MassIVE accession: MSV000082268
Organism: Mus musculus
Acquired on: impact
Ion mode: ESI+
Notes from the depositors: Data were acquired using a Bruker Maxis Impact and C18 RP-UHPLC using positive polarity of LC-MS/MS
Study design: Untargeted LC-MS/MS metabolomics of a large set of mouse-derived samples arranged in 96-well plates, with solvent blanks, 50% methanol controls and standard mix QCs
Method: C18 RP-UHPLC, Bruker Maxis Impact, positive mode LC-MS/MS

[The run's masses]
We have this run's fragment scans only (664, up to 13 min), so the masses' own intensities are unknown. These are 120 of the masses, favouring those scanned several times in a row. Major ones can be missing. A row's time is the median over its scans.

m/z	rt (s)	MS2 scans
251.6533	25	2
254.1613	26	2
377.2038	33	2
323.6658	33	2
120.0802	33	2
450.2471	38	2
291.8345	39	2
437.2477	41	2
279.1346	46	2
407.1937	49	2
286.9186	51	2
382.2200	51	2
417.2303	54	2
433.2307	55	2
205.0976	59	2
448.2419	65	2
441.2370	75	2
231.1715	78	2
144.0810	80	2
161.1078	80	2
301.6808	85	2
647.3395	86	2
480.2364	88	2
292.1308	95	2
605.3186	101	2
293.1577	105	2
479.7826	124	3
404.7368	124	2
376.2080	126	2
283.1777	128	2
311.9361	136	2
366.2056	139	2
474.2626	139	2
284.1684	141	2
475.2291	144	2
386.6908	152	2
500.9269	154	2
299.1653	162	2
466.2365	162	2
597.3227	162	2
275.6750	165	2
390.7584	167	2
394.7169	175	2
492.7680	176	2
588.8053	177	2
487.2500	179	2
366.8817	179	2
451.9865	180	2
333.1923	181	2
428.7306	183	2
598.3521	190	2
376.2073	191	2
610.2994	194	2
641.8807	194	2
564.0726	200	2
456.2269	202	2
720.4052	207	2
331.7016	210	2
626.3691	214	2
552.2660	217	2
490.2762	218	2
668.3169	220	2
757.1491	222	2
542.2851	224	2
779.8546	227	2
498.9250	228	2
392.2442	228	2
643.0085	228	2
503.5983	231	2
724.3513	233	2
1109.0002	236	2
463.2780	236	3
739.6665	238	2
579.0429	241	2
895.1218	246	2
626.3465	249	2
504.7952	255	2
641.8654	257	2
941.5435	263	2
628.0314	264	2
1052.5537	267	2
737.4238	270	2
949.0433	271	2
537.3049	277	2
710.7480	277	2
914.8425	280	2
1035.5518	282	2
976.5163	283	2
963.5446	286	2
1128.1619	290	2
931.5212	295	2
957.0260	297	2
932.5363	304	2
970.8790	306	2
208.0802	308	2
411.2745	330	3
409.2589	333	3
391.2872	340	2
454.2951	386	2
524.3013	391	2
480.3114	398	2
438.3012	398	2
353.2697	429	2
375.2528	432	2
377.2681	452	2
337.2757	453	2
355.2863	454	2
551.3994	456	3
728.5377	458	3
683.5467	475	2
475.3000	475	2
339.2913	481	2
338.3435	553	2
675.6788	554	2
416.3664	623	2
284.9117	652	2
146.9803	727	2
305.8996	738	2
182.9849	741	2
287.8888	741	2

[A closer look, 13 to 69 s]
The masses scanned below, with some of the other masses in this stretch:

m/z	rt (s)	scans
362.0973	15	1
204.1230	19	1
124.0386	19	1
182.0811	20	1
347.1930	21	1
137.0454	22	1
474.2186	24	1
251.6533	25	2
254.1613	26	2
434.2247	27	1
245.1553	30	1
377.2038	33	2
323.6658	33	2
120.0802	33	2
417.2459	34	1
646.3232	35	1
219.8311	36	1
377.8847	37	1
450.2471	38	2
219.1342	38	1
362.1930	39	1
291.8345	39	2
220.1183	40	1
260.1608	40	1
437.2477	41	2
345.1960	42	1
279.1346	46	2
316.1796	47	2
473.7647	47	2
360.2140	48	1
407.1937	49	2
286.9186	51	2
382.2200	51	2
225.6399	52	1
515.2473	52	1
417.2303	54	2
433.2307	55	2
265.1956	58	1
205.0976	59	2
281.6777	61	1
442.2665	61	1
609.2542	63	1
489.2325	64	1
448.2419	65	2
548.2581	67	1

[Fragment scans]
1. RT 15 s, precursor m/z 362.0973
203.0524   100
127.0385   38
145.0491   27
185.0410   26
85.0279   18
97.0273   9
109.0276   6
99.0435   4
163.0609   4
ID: By mass alone: 85.0279 C4H5O2+. No confident formula. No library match.

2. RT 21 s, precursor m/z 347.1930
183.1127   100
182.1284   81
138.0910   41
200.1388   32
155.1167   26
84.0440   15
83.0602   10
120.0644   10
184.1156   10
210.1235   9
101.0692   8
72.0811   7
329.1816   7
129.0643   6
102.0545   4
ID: Tentatively Gln-Val-Thr, CC(C)C(NC(=O)C(N)CCC(N)=O)C(=O)NC(C(=O)O)C(C)O or a related isomer (C14H26N4O6, [M+H]+). Confidence 0.56.
Assigned peaks: 329.1816 C14H25N4O5+ (H2O lost); 210.1235 C10H16N3O2+; 200.1388 C9H18N3O2+; 183.1127 C9H15N2O2+; 182.1284 C9H16N3O+; 138.0910 C8H12NO+; 102.0545 C4H8NO2+; 84.0440 C4H6NO+; 83.0602 C4H7N2+; 72.0811 C4H10N+

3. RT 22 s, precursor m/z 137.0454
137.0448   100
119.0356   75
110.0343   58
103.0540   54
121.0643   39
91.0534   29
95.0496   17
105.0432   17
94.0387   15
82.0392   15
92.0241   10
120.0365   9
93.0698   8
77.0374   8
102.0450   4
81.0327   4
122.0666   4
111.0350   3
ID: Tentative composition C4H9O5+. Possibly formed in the source. Much of the strong signal is not assigned to this ion.

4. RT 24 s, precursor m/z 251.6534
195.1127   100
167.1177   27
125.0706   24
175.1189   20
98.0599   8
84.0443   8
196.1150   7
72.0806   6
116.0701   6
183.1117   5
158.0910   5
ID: No confident formula. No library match.

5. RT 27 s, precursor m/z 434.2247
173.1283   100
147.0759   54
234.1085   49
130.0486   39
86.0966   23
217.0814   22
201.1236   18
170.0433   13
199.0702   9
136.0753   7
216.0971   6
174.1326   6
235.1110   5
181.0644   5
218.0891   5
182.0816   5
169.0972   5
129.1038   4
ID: C17H32N5O8+; most likely C17H31N5O8 as [M+H]+. No structure assigned. Confidence 0.99.
Structure candidates for C17H31N5O8 [M+H]+, most likely first: CCC(C)C(NC(=O)C(N)CO)C(=O)NC(CO)C(=O)NC(CCC(N)=O)C(=O)O (in silico) (0.08); CC(C)CC(NC(=O)C(N)CO)C(=O)NC(CO)C(=O)NC(CCC(N)=O)C(=O)O (in silico) (0.07); none of these (0.85)
Assigned peaks: 234.1085 C8H16N3O5+; 218.0891 C6H12N5O4+; 217.0814 C8H13N2O5+; 216.0971 C8H14N3O4+; 201.1236 C9H17N2O3+; 182.0816 C9H12NO3+; 181.0644 C13H9O+; 173.1283 C8H17N2O2+; 170.0433 C5H6N4O3+•; 169.0972 C8H13N2O2+; 147.0759 C5H11N2O3+; 136.0753 C8H10NO+; 86.0966 C5H12N+

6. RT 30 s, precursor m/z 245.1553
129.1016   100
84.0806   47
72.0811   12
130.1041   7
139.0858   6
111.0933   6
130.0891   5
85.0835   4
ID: No confident formula. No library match.

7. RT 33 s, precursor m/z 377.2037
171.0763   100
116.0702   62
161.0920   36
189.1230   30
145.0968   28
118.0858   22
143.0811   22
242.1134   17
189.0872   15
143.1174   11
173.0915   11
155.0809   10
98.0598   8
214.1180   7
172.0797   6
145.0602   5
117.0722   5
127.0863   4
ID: C15H29N4O7+; most likely C15H28N4O7 as [M+H]+. No structure assigned. Confidence 0.97.
Structure candidates for C15H28N4O7 [M+H]+, most likely first: CC(NC(=O)C(NC(=O)C(N)CO)C(C)O)C(=O)NC(C(=O)O)C(C)C (in silico) (0.20); none of these (0.80)
Assigned peaks: 242.1134 C10H16N3O4+; 214.1180 C9H16N3O3+; 189.1230 C8H17N2O3+; 189.0872 C7H13N2O4+; 173.0915 C7H13N2O3+; 171.0763 C7H11N2O3+; 161.0920 C6H13N2O3+; 155.0809 C7H11N2O2+; 145.0968 C6H13N2O2+; 145.0602 C5H9N2O3+; 143.1174 C7H15N2O+; 143.0811 C6H11N2O2+; 127.0863 C6H11N2O+; 118.0858 C5H12NO2+; 116.0702 C5H10NO2+; 98.0598 C5H8NO+

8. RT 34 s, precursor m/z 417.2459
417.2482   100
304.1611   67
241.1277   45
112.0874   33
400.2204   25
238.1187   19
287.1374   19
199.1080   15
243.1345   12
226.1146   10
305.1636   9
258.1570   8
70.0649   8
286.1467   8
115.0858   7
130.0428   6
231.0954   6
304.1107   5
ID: Tentatively Arg-Glu-Ile, CCC(C)C(NC(=O)C(CCC(=O)O)NC(=O)C(N)CCCN=C(N)N)C(=O)O or a related isomer (C17H32N6O6, [M+H]+). Confidence 0.51.
Structure candidates for C17H32N6O6 [M+H]+, most likely first: Arg-Glu-Ile, CCC(C)C(NC(=O)C(CCC(=O)O)NC(=O)C(N)CCCN=C(N)N)C(=O)O (0.15); Arg-Glu-Leu, CC(C)CC(NC(=O)C(CCC(=O)O)NC(=O)C(N)CCCN=C(N)N)C(=O)O (0.10); none of these (0.75)
Assigned peaks: 417.2482 C17H33N6O6+ precursor; 400.2204 C17H30N5O6+ (NH3 lost); 304.1611 C11H22N5O5+; 258.1570 C10H20N5O3+; 238.1187 C11H16N3O3+; 226.1146 C5H16N5O5+; 199.1080 C9H15N2O3+; 115.0858 C5H11N2O+; 112.0874 C5H10N3+; 70.0649 C4H8N+

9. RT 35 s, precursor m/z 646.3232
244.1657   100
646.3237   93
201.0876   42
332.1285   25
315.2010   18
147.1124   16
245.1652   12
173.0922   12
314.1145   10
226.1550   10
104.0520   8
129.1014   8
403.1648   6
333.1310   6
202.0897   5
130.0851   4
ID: Likely CSCCC(NC(=O)C(C)NC(=O)C(N)CCC(=O)O)C(=O)NC(C)C(=O)N1CCCC1C(=O)NC(CCCCN)C(=O)O or a close isomer (C27H47N7O9S, [M+H]+). Confidence 0.72. Likely class: Polypeptides.
Assigned peaks: 646.3237 C27H48N7O9S+ precursor; 403.1648 C16H27N4O6S+; 245.1652 C15H21N2O+; 244.1657 C11H22N3O3+; 226.1550 C11H20N3O2+; 173.0922 C7H13N2O3+; 147.1124 C6H15N2O2+; 104.0520 C4H10NS+

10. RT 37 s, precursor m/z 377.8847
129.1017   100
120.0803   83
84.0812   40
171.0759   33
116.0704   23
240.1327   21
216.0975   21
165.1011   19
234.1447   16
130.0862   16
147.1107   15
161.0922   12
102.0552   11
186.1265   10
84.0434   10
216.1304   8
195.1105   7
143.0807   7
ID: By mass alone: 171.0759 C7H11N2O3+, 161.0922 C6H13N2O3+, 120.0803 C8H10N+, 116.0704 C5H10NO2+, 102.0552 C4H8NO2+, 84.0812 C5H10N+. Possible markers: 120.0803 (phenylalanine immonium), 84.0812 (lysine or pipecolate immonium). No confident formula. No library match.

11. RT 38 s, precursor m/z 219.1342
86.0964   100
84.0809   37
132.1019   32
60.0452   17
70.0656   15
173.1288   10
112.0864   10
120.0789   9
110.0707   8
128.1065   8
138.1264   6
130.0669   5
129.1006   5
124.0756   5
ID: C9H19N2O4+; most likely C9H18N2O4 as [M+H]+. No structure assigned. Confidence 0.96.
Assigned peaks: 173.1288 C8H17N2O2+ (CH2O2 lost); 132.1019 C6H14NO2+ (C3H5NO2 lost); 128.1065 C7H14NO+ (C2H5NO3 lost); 124.0756 C7H10NO+; 86.0964 C5H12N+; 84.0809 C5H10N+; 70.0656 C4H8N+; 60.0452 C2H6NO+

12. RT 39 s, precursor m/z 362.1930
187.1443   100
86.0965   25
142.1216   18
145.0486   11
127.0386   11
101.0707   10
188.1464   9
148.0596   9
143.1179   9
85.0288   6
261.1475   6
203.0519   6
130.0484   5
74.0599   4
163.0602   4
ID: C15H28N3O7+; most likely C15H27N3O7 as [M+H]+. No structure assigned. Confidence 0.97.
Assigned peaks: 187.1443 C9H19N2O2+; 163.0602 C6H11O5+; 148.0596 C5H10NO4+; 143.1179 C7H15N2O+; 127.0386 C6H7O3+; 101.0707 C4H9N2O+; 86.0965 C5H12N+; 85.0288 C4H5O2+; 74.0599 C3H8NO+

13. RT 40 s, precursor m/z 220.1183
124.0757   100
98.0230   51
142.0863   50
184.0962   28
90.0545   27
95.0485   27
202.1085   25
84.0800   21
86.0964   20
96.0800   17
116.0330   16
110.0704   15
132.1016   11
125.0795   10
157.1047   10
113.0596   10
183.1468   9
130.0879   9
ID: Best structure, with high confidence: pantothenic acid, CC(C)(CO)C(O)C(=O)NCCC(=O)O (C9H17NO5, [M+H]+). Confidence 0.92.
Structure candidates for C9H17NO5 [M+H]+, most likely first: pantothenic acid, CC(C)(CO)C(O)C(=O)NCCC(=O)O (0.92); none of these (0.08)
Assigned peaks: 202.1085 C9H16NO4+ (H2O lost); 184.0962 C9H14NO3+ (2 H2O lost); 142.0863 C7H12NO2+ (C2H6O3 lost); 132.1016 C6H14NO2+ (C3H4O3 lost); 124.0757 C7H10NO+; 113.0596 C6H9O2+; 98.0230 C4H4NO2+; 96.0800 C6H10N+; 95.0485 C6H7O+; 90.0545 C3H8NO2+; 86.0964 C5H12N+; 84.0800 C5H10N+

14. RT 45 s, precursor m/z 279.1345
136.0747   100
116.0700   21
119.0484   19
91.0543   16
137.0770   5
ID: C14H18N2O4, seen as [M+H]+. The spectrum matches tyrosyl-proline, NC(Cc1ccc(O)cc1)C(=O)N1CCCC1C(=O)O (MSI level 2).
Assigned peaks: 119.0484 C8H7O+; 116.0700 C5H10NO2+ from *N1CCCC1C(=O)O; 91.0543 C7H7+ benzyl/tropylium

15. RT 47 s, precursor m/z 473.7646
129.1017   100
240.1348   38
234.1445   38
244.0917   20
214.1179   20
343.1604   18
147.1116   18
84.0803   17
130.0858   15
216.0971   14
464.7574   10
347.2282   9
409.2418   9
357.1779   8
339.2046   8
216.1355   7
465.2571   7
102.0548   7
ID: By mass alone: 102.0548 C4H8NO2+, 84.0803 C5H10N+. Possible markers: 84.0803 (lysine or pipecolate immonium). No confident formula. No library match.

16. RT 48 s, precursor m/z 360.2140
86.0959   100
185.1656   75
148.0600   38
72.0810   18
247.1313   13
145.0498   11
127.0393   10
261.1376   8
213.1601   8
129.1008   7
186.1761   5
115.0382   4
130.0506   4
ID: C16H30N3O6+; most likely C16H29N3O6 as [M+H]+. No structure assigned. Confidence 0.97. Likely class: Polypeptides.
Structure candidates for C16H29N3O6 [M+H]+, most likely first: Leu-Val-Glu, CC(C)CC(N)C(=O)NC(C(=O)NC(CCC(=O)O)C(=O)O)C(C)C (0.18); Ile-Val-Glu, CCC(C)C(N)C(=O)NC(C(=O)NC(CCC(=O)O)C(=O)O)C(C)C (0.09); Val-Leu-Glu, CC(C)CC(NC(=O)C(N)C(C)C)C(=O)NC(CCC(=O)O)C(=O)O (0.04); none of these (0.69)
Assigned peaks: 247.1313 C13H17N3O2+•; 213.1601 C11H21N2O2+; 185.1656 C10H21N2O+; 148.0600 C5H10NO4+; 145.0498 C6H9O4+; 130.0506 C5H8NO3+; 127.0393 C6H7O3+; 115.0382 C5H7O3+; 86.0959 C5H12N+; 72.0810 C4H10N+

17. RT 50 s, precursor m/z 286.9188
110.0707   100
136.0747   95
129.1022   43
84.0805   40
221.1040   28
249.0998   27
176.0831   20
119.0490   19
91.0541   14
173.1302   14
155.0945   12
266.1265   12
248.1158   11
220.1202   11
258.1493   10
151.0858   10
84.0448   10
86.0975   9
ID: By mass alone: 84.0805 C5H10N+, 84.0448 C4H6NO+. Possible markers: 84.0805 (lysine or pipecolate immonium). No confident formula. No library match.

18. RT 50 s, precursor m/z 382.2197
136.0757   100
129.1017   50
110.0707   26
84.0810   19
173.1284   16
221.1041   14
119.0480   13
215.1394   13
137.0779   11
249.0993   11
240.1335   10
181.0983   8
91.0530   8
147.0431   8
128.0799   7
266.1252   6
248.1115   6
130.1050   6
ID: By mass alone: 110.0707 C5H8N3+, 84.0810 C5H10N+. Possible markers: 110.0707 (histidine immonium), 84.0810 (lysine or pipecolate immonium). No confident formula. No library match.

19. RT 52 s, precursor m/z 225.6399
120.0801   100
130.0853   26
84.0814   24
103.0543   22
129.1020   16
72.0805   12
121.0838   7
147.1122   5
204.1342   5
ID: No confident formula. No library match.

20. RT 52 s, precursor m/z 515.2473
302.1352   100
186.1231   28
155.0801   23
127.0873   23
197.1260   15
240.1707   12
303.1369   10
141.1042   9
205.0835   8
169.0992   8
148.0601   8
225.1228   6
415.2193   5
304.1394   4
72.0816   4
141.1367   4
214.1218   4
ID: C21H35N6O9+; most likely C21H34N6O9 as [M+H]+. No structure assigned. Confidence 0.97.
Structure candidates for C21H34N6O9 [M+H]+, most likely first: CC(C)C(NC(=O)C(N)CC(N)=O)C(=O)N1CCCC1C(=O)NCC(=O)NC(CCC(=O)O)C(=O)O (in silico) (0.21); none of these (0.79)
Assigned peaks: 415.2193 C18H31N4O7+; 302.1352 C12H20N3O6+; 240.1707 C12H22N3O2+; 225.1228 C11H17N2O3+; 214.1218 C14H16NO+; 205.0835 C8H9N6O+; 186.1231 C8H16N3O2+; 155.0801 C5H9N5O+•; 148.0601 C5H10NO4+; 127.0873 C6H11N2O+; 72.0816 C4H10N+

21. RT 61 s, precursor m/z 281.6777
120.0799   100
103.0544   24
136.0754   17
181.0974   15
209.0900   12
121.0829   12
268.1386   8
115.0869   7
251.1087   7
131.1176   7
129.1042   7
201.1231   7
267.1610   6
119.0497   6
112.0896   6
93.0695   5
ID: No confident formula. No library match.

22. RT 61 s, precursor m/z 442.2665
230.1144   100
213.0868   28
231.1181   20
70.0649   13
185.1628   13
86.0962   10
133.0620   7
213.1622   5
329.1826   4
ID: C20H36N5O6+; most likely C20H35N5O6 as [M+H]+. No structure assigned. Confidence 0.99.
Structure candidates for C20H35N5O6 [M+H]+, most likely first: CCC(C)C(N)C(=O)NC(C(=O)N1CCCC1C(=O)NC(CC(N)=O)C(=O)O)C(C)C (in silico) (0.10); CC(C)CC(N)C(=O)NC(C(=O)N1CCCC1C(=O)NC(CC(N)=O)C(=O)O)C(C)C (in silico) (0.07); none of these (0.83)
Assigned peaks: 329.1826 C14H25N4O5+; 230.1144 C9H16N3O4+; 213.0868 C9H13N2O4+; 86.0962 C5H12N+; 70.0649 C4H8N+

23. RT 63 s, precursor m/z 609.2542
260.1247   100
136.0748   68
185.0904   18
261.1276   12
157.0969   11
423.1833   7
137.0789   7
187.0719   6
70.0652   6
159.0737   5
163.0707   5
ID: C26H37N6O11+; most likely C26H36N6O11 as [M+H]+. No structure assigned. Confidence 0.98.
Assigned peaks: 423.1833 C14H27N6O9+; 260.1247 C10H18N3O5+; 185.0904 C6H11N5O2+•; 163.0707 C5H11N2O4+; 157.0969 C7H13N2O2+; 136.0748 C6H8N4+•; 70.0652 C4H8N+

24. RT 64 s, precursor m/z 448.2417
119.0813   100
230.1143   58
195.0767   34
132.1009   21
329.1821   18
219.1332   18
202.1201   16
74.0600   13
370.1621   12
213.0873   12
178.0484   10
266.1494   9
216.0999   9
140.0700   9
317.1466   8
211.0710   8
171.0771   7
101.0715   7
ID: C18H34N5O8+; most likely C18H33N5O8 as [M+H]+. No structure assigned. Confidence 0.99.
Structure candidates for C18H33N5O8 [M+H]+, most likely first: CC(C)CC(NC(=O)C(CO)NC(=O)C(CCC(N)=O)NC(=O)C(N)C(C)O)C(=O)O (in silico) (0.15); CCC(C)C(NC(=O)C(CO)NC(=O)C(CCC(N)=O)NC(=O)C(N)C(C)O)C(=O)O (in silico) (0.05); none of these (0.80)
Assigned peaks: 370.1621 C16H24N3O7+; 329.1821 C14H25N4O5+; 317.1466 C12H21N4O6+; 266.1494 C13H20N3O3+; 230.1143 C9H16N3O4+; 219.1332 C9H19N2O4+; 213.0873 C9H13N2O4+; 211.0710 C9H11N2O4+; 195.0767 C9H11N2O3+; 178.0484 C7H6N4O2+•; 171.0771 C7H11N2O3+; 140.0700 C7H10NO2+; 119.0813 C4H11N2O2+; 101.0715 C4H9N2O+; 74.0600 C3H8NO+

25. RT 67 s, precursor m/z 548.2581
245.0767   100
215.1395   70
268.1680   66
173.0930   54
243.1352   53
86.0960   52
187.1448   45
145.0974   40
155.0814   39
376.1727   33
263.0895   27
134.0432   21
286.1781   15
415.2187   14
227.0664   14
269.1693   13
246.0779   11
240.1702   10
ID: C22H38N5O11+; most likely C22H37N5O11 as [M+H]+. No structure assigned. Confidence 0.99.
Structure candidates for C22H37N5O11 [M+H]+, most likely first: CC(C)CC(NC(=O)C(NC(=O)C(C)N)C(C)O)C(=O)NC(CCC(=O)O)C(=O)NC(CC(=O)O)C(=O)O (in silico) (0.16); none of these (0.84)
Assigned peaks: 376.1727 C15H26N3O8+; 263.0895 C12H13N3O4+•; 245.0767 C9H13N2O6+; 243.1352 C11H19N2O4+; 240.1702 C12H22N3O2+; 227.0664 C9H11N2O5+; 215.1395 C10H19N2O3+; 187.1448 C9H19N2O2+; 173.0930 C7H13N2O3+; 155.0814 C7H11N2O2+; 145.0974 C6H13N2O2+; 86.0960 C5H12N+

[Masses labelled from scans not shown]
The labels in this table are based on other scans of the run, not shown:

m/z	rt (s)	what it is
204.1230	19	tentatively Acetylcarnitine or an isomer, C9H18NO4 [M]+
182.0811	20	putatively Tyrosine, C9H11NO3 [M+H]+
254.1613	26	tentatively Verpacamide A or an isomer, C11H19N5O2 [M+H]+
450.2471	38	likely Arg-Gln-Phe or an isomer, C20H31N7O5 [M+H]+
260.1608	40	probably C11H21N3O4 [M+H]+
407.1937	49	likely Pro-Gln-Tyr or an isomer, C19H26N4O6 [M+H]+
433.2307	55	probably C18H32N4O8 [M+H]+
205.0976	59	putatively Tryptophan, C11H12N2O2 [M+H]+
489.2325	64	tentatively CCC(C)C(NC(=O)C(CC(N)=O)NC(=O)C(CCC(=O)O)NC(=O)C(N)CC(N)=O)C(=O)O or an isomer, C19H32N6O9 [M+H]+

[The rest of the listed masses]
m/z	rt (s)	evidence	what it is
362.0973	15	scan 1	unknown
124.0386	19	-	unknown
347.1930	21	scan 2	tentatively Gln-Val-Thr or an isomer, C14H26N4O6 [M+H]+
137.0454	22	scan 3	tentatively C4H9O5+ (the spectrum may be mixed)
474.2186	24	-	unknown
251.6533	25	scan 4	unknown
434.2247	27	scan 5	probably C17H31N5O8 [M+H]+
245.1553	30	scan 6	unknown
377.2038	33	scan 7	probably C15H28N4O7 [M+H]+
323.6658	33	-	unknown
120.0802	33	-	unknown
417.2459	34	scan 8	tentatively Arg-Glu-Ile or an isomer, C17H32N6O6 [M+H]+
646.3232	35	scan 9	likely CSCCC(NC(=O)C(C)NC(=O)C(N)CCC(=O)O)C(=O)NC(C)C(=O)N1CCCC1C(=O)NC(CCCCN)C(=O)O or an isomer, C27H47N7O9S [M+H]+
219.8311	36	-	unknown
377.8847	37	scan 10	unknown
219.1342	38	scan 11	probably C9H18N2O4 [M+H]+
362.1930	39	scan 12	probably C15H27N3O7 [M+H]+
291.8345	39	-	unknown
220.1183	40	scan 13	pantothenic acid, C9H17NO5 [M+H]+
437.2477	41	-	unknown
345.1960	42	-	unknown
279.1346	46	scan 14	putatively tyrosyl-proline, C14H18N2O4 [M+H]+
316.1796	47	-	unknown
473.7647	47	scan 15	unknown
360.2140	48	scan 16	probably C16H29N3O6 [M+H]+
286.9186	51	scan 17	unknown
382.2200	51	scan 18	unknown
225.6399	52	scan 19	unknown
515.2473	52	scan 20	probably C21H34N6O9 [M+H]+
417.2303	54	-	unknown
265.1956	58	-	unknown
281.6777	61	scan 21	unknown
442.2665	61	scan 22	probably C20H35N5O6 [M+H]+
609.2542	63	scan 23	probably C26H36N6O11 [M+H]+
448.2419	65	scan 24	probably C18H33N5O8 [M+H]+
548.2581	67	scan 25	probably C22H37N5O11 [M+H]+